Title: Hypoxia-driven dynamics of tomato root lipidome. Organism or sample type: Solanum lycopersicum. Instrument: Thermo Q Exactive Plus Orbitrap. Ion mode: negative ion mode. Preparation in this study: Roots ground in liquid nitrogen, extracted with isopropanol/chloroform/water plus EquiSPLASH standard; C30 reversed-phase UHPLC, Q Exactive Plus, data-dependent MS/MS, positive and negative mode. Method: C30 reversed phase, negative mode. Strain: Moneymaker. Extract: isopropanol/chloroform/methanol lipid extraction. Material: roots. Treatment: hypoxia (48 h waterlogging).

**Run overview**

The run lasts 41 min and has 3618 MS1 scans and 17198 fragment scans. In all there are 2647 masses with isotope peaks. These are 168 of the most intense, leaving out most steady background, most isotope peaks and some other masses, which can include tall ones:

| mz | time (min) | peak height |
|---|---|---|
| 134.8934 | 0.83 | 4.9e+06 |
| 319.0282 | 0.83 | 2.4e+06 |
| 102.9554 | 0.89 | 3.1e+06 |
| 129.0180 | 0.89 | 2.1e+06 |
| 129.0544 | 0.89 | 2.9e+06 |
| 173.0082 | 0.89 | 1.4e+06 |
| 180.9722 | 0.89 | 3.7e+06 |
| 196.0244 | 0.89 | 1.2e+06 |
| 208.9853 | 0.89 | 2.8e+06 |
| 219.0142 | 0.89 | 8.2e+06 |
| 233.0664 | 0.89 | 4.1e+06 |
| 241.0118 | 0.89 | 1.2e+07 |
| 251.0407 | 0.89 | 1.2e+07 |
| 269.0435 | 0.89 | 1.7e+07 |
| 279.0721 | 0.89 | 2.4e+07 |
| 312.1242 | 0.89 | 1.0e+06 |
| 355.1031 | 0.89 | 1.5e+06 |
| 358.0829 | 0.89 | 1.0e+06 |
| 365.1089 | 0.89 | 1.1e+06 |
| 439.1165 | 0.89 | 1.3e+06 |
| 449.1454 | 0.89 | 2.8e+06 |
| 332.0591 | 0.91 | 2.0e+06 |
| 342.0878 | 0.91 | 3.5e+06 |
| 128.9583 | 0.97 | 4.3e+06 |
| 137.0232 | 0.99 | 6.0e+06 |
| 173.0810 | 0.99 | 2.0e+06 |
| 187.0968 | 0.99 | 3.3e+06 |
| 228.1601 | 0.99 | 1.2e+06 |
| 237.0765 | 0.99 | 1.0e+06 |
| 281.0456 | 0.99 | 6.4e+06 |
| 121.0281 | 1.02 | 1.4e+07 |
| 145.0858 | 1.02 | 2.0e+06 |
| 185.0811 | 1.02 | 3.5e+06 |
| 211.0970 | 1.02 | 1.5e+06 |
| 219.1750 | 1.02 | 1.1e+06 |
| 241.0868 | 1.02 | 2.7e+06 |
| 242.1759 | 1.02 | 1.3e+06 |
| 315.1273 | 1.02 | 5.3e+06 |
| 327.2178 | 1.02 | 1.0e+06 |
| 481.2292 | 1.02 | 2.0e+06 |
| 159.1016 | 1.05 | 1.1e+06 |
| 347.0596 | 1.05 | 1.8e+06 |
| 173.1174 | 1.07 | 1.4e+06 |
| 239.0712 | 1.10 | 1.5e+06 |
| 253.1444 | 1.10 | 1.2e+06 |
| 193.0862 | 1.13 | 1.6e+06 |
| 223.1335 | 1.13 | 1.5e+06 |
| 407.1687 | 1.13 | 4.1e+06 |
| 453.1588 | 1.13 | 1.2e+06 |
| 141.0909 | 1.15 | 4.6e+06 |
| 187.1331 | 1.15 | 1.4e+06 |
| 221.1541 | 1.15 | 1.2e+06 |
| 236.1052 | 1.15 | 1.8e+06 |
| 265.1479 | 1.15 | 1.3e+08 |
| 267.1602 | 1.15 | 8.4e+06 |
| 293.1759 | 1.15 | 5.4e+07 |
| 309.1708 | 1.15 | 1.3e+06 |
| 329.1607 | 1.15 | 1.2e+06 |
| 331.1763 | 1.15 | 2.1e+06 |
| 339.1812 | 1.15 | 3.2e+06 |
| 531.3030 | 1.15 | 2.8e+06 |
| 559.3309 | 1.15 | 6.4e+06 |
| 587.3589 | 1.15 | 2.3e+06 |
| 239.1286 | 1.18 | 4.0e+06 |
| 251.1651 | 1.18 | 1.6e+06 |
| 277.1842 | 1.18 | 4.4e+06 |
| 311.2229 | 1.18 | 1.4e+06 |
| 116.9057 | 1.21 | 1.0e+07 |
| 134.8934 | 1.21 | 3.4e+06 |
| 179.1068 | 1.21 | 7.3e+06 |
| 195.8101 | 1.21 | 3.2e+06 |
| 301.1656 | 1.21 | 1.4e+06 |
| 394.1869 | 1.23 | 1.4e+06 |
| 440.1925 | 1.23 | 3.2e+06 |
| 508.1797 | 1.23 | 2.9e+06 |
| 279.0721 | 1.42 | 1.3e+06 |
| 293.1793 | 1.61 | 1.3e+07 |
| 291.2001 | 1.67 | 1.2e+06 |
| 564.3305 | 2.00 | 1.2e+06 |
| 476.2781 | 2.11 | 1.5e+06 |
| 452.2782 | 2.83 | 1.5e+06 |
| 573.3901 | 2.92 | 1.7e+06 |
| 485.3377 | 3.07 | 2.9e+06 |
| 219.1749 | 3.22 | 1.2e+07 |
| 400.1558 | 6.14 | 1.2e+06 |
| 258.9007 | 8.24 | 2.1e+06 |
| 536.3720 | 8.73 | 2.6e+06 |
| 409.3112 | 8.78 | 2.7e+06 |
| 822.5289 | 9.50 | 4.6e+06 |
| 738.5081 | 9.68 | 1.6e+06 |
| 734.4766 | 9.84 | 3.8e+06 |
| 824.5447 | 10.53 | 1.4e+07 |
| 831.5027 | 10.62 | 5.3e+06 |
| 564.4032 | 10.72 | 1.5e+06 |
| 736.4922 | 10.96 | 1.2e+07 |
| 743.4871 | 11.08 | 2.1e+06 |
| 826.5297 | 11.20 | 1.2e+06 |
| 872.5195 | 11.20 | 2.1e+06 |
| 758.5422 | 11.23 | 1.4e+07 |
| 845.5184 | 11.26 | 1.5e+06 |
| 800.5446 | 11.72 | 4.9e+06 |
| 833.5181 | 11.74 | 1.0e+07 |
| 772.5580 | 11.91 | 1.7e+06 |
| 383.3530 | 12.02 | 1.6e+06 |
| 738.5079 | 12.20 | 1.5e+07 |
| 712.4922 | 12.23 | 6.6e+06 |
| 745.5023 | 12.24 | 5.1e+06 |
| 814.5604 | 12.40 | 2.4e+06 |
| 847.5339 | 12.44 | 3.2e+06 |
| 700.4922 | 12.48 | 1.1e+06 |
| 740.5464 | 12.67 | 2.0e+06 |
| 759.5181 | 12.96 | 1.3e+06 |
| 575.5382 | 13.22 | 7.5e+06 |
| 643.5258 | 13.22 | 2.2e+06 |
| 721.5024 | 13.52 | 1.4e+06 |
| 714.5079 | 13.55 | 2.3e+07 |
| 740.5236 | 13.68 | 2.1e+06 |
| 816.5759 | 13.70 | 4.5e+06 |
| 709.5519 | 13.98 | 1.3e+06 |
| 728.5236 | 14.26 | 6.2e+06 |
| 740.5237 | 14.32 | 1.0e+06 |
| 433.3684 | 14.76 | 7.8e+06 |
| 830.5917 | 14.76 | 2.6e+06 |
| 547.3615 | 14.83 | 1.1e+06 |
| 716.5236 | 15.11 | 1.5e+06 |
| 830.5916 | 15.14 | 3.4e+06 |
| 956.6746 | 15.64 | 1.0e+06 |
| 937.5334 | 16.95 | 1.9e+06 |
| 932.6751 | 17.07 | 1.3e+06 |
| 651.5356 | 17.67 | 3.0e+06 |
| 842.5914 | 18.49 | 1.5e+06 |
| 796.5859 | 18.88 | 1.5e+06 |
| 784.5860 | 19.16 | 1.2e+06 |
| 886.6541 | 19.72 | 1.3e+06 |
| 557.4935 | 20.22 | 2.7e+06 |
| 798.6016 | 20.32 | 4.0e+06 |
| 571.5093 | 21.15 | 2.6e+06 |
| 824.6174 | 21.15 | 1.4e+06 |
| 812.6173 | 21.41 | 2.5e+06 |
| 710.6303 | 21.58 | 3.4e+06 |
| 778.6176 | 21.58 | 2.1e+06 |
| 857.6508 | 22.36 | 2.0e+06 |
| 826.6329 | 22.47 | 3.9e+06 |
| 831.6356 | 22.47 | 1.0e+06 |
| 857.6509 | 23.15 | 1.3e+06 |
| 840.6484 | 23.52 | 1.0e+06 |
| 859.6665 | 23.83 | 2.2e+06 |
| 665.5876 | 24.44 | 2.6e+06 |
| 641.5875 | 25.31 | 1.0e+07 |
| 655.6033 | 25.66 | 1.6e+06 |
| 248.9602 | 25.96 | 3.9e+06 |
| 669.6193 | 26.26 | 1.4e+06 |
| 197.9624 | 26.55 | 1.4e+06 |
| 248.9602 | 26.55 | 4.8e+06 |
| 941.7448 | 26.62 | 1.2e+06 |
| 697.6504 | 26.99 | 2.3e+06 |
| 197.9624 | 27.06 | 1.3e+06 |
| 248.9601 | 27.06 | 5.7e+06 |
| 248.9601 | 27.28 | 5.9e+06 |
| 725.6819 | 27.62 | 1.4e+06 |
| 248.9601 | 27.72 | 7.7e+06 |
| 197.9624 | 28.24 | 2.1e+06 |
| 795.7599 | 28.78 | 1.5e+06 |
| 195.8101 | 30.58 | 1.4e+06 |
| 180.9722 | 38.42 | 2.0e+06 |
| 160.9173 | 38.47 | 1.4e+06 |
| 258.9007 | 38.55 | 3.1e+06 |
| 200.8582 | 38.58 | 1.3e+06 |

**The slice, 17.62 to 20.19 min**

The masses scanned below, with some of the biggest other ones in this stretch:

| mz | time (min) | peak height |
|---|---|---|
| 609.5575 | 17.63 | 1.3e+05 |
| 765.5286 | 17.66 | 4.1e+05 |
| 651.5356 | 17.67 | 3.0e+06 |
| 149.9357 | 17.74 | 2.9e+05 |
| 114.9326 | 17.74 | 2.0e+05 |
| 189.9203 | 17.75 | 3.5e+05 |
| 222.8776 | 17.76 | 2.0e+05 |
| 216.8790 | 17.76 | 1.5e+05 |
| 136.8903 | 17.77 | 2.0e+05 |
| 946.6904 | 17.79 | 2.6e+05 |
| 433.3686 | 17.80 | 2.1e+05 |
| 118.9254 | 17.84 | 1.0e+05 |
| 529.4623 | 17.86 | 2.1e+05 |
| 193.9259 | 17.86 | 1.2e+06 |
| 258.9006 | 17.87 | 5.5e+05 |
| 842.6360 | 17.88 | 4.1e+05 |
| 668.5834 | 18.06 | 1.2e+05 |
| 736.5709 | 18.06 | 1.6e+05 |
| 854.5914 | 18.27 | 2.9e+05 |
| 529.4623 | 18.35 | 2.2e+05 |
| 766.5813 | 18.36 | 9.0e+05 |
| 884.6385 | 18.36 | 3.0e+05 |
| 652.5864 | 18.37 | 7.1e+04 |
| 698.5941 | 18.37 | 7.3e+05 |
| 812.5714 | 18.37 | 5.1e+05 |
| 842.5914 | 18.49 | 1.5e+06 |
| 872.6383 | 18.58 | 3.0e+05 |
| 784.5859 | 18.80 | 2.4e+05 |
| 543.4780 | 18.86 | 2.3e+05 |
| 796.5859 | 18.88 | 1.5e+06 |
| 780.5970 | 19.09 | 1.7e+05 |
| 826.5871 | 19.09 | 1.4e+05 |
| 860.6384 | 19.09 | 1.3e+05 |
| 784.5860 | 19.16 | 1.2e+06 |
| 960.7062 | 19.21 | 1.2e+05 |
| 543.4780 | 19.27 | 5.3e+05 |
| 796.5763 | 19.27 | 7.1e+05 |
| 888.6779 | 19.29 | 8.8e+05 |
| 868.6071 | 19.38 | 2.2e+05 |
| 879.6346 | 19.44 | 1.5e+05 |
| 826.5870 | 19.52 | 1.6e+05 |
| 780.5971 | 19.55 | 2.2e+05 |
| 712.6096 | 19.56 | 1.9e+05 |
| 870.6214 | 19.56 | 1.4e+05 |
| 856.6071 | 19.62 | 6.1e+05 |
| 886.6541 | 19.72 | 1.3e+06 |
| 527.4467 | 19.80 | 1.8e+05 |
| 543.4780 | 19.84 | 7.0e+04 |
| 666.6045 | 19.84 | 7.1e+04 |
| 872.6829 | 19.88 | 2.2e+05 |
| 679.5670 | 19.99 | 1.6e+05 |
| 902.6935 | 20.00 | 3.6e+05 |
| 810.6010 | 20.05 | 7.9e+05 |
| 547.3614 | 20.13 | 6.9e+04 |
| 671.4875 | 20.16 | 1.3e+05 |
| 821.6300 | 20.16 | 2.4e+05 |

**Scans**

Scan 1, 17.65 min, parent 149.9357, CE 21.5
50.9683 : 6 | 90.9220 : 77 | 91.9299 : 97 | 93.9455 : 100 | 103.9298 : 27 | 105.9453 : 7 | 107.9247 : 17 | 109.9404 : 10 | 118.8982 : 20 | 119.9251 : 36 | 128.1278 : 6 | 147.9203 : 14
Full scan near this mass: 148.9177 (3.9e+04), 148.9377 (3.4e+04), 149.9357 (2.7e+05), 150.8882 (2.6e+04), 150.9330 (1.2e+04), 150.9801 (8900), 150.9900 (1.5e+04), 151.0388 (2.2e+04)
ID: Reads as inorganic or metal-containing ion.

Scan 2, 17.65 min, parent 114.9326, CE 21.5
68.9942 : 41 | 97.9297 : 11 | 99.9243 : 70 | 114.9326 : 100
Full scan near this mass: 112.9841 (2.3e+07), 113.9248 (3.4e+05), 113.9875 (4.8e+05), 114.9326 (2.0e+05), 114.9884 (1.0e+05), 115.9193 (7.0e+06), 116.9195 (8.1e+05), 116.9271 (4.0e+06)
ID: Reads as inorganic or metal-containing ion. This scan alone may not settle the call.

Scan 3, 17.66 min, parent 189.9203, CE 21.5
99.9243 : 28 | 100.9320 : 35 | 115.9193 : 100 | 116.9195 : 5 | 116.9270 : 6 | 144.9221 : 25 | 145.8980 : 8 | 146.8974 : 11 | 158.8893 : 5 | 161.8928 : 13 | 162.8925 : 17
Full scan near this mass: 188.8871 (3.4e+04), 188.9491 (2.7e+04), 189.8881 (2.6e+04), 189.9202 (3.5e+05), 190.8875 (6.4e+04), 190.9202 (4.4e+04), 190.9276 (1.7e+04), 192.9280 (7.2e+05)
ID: Reads as inorganic or metal-containing ion.

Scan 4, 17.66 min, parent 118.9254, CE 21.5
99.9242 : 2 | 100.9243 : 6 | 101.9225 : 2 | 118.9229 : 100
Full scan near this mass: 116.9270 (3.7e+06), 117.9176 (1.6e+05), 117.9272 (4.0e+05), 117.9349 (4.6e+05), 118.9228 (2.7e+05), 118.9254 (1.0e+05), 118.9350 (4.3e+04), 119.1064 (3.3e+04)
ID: Reads as inorganic or metal-containing ion.

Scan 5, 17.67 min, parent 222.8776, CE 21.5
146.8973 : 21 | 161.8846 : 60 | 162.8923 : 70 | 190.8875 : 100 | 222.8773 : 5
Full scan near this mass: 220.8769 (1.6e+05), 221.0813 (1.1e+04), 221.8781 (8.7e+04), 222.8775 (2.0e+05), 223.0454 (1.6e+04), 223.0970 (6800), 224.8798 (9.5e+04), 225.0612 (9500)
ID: Reads as inorganic or metal-containing ion.

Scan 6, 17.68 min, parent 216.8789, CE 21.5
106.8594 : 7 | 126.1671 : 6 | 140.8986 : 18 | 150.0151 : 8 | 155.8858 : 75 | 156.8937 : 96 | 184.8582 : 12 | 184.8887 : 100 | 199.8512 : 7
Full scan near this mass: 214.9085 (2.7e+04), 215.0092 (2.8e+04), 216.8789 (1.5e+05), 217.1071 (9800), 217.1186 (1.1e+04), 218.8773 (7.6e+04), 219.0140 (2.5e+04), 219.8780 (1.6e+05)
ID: Reads as inorganic or metal-containing ion.

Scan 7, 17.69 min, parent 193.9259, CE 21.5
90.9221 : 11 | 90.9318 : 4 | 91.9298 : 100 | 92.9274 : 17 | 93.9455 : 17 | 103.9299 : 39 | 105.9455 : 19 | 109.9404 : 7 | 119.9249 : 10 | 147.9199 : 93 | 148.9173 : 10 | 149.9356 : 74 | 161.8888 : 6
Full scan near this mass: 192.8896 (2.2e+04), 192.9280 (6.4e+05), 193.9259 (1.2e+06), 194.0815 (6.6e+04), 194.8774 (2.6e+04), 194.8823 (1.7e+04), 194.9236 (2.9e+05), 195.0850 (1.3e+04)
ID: Reads as inorganic or metal-containing ion.

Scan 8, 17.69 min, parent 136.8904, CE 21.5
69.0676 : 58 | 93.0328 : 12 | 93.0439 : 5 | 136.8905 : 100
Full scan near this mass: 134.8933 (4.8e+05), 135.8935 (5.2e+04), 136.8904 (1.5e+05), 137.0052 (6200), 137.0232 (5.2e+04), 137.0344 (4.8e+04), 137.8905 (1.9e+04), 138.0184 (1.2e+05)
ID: Reads as inorganic or metal-containing ion. This scan alone may not settle the call.

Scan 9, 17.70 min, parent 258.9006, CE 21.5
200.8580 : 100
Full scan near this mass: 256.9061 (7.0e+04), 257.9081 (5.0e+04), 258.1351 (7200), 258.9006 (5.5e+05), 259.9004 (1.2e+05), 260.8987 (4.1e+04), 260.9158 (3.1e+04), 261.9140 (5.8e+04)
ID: Reads as inorganic or metal-containing ion. This scan alone may not settle the call.

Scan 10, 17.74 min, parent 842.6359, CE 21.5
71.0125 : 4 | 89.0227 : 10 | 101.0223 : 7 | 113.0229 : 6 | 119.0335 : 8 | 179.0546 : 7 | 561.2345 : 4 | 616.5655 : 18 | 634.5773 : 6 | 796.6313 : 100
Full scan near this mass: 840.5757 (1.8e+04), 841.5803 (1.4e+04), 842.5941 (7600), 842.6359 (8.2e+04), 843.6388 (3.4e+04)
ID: The ion is C47H88NO11-. Class: Sphingolipids.
Peak formulas, by exact mass: 616.5655: C40H74NO3- | 634.5773: C40H76NO4- | 796.6313: C46H86NO9- (loss of CH2O2)

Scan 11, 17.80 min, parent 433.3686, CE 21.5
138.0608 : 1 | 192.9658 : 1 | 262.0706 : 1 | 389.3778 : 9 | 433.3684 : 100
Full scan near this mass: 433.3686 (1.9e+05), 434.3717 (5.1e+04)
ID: The ion is C28H49O3-.
Peak formulas, by exact mass: 389.3778: C27H49O- (loss of CO2) | 433.3684: C28H49O3- (precursor)

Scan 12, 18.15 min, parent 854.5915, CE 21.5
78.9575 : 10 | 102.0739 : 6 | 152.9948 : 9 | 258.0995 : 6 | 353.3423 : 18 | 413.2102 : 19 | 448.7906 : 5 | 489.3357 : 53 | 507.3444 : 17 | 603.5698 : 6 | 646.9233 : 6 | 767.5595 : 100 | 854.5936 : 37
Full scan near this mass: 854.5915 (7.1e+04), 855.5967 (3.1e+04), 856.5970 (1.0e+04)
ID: Likely formula C47H86NO10P ([M-H]-, ion C47H85NO10P-). Class: Glycerophospholipids.
Peak formulas, by exact mass: 152.9948: C3H6O5P- | 353.3423: C23H45O2- | 413.2102: C21H34O6P- | 489.3357: C26H50O6P- | 507.3444: C26H52O7P- | 767.5595: C44H80O8P- (loss of C3H5NO2) | 854.5936: C47H85NO10P- (precursor)

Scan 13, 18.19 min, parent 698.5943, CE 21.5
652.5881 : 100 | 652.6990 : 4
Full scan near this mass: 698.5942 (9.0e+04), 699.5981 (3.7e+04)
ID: The ion is C41H80NO7-. Class: Sphingolipids.
Peak formulas, by exact mass: 652.5881: C40H78NO5- (loss of CH2O2)

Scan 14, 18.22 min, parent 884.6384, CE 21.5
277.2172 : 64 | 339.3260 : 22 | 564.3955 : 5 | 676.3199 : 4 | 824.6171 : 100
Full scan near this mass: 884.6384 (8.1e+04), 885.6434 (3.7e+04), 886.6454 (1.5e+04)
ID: [M+HCOO]- of PC 18:3_22:0, C48H90NO8P (rule-based lipid annotation).
Peak formulas, by exact mass: 277.2172: C18H29O2- | 339.3260: C22H43O2- | 824.6171: C47H87NO8P- (loss of C2H4O2)

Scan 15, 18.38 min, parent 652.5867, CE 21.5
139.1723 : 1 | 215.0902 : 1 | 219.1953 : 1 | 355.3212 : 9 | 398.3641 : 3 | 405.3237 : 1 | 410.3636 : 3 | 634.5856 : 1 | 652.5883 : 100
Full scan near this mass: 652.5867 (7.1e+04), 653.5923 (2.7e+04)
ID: Comes out with scan 13, and the two masses fit one molecule, C40H79NO5, as [M+HCOO]- there and [M-H]- here. A weak lead: Cer 40:1;O4, C40H79NO5, [M-H]-.
Peak formulas, by exact mass: 355.3212: C22H43O3- | 398.3641: C24H48NO3- | 410.3636: C25H48NO3- | 652.5883: C40H78NO5- (precursor)

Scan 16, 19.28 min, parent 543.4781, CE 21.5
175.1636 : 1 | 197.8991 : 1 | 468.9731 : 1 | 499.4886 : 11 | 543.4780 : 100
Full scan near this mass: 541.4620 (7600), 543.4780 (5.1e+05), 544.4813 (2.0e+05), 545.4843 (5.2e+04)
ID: The ion is C36H63O3-.
Peak formulas, by exact mass: 499.4886: C35H63O- (loss of CO2) | 543.4780: C36H63O3- (precursor)

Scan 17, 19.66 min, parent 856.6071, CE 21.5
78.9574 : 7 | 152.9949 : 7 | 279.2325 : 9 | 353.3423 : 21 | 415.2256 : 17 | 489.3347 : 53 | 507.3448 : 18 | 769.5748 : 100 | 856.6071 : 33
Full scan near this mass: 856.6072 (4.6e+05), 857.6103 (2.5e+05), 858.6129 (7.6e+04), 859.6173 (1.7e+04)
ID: Lipid: PS 18:2_23:0 (C47H88NO10P, [M-H]-).
Peak formulas, by exact mass: 152.9949: C3H6O5P- | 279.2325: C18H31O2- | 353.3423: C23H45O2- | 415.2256: C21H36O6P- | 489.3347: C26H50O6P- | 507.3448: C26H52O7P- | 769.5748: C44H82O8P- (loss of C3H5NO2) | 856.6071: C47H87NO10P- (precursor)

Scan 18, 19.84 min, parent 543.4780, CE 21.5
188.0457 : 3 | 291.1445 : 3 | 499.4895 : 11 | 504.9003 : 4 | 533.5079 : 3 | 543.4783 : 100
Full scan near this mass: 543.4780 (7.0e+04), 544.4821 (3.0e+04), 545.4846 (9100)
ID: Tentative composition C36H63O3-. This scan alone may not settle the call.

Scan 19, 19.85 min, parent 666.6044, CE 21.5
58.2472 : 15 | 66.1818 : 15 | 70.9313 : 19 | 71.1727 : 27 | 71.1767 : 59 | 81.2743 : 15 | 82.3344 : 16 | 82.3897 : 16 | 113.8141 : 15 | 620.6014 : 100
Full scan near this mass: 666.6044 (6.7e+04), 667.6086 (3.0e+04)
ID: Tentative composition C41H80NO5-. This scan alone may not settle the call. Some main peaks are unassigned, so the spectrum may be mixed.

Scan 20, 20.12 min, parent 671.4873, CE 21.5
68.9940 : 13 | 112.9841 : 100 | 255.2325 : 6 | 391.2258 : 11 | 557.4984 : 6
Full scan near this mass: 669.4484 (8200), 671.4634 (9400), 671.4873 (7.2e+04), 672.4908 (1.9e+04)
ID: Tentative composition C39H66F3O5-. Another ion of the same compound would help confirm this.

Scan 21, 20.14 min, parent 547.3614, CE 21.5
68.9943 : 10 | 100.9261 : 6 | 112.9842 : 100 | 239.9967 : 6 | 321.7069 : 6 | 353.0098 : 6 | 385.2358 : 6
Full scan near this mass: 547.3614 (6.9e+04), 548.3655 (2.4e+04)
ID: Tentative composition C30H50F3O5-. Another ion of the same compound would help confirm this.

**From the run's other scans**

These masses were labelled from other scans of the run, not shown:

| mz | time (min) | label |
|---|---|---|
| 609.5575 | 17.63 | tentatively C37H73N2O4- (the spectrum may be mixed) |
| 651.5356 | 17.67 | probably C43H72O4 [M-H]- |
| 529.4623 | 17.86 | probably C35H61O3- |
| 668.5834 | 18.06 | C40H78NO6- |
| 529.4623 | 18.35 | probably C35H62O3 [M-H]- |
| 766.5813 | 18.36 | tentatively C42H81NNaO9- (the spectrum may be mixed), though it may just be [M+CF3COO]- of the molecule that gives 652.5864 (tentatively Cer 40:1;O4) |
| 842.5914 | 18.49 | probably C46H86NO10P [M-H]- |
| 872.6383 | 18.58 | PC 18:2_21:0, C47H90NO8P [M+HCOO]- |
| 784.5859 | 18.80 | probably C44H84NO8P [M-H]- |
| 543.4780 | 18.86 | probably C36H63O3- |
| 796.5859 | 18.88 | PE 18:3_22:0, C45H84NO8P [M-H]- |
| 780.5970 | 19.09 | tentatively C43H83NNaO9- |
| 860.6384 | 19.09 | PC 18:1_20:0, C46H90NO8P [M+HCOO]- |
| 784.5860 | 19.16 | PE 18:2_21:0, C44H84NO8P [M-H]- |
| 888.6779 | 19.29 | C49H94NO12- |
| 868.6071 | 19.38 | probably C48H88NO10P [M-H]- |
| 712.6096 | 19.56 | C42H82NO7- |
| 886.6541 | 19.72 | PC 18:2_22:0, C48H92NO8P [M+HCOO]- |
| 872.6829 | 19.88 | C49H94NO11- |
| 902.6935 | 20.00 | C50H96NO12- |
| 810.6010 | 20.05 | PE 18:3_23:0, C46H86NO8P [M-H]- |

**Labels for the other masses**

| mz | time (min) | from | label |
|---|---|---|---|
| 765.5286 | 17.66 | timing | probably [M+CF3COO]- of the molecule that gives 651.5356 (C43H72O4) |
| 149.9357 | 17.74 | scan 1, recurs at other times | probably an inorganic or metal-containing ion (perhaps background, or a peak's tail) |
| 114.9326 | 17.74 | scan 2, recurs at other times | probably an inorganic or metal-containing ion (perhaps background, or a peak's tail) |
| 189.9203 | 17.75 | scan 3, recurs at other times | probably an inorganic or metal-containing ion (perhaps background, or a peak's tail) |
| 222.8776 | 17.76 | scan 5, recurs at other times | probably an inorganic or metal-containing ion (perhaps background, or a peak's tail) |
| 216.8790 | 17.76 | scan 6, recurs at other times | probably an inorganic or metal-containing ion (perhaps background, or a peak's tail) |
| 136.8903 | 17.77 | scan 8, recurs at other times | probably an inorganic or metal-containing ion (perhaps background, or a peak's tail) |
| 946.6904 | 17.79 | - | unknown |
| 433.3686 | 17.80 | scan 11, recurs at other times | C28H49O3- (perhaps background, or a peak's tail) |
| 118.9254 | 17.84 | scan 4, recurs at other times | probably an inorganic or metal-containing ion (perhaps background, or a peak's tail) |
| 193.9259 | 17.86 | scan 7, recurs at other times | probably an inorganic or metal-containing ion (perhaps background, or a peak's tail) |
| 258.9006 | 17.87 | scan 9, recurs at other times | probably an inorganic or metal-containing ion (perhaps background, or a peak's tail) |
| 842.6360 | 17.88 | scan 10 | C47H88NO11- |
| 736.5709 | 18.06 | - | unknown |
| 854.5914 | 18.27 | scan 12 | probably C47H86NO10P [M-H]- |
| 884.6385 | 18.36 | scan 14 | PC 18:3_22:0, C48H90NO8P [M+HCOO]- |
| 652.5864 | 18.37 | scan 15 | tentatively Cer 40:1;O4, C40H79NO5 [M-H]- |
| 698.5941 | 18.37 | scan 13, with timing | probably [M+HCOO]- of the molecule that gives 652.5864 (tentatively Cer 40:1;O4) |
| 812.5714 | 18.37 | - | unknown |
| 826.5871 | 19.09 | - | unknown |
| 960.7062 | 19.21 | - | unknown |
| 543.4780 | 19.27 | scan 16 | C36H63O3- |
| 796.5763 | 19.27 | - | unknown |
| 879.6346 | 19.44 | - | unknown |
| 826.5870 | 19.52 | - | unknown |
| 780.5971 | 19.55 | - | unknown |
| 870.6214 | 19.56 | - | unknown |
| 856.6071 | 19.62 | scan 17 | PS 18:2_23:0, C47H88NO10P [M-H]- |
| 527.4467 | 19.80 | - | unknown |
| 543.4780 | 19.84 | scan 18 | tentatively C36H63O3- |
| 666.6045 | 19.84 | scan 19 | tentatively C41H80NO5- (the spectrum may be mixed) |
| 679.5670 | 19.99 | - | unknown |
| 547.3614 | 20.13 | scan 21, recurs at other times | tentatively C30H50F3O5- (perhaps background, or a peak's tail) |
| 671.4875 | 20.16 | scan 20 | tentatively C39H66F3O5- |
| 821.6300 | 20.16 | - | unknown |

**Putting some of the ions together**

- At 17.67 min, 2 masses probably come from one molecule, C43H72O4: 651.5356 [M-H]- and 765.5286 [M+CF3COO]-.
- At 18.37 min, 2 masses probably come from one molecule, tentatively Cer 40:1;O4 (C40H79NO5): 652.5864 [M-H]- and 698.5941 [M+HCOO]-.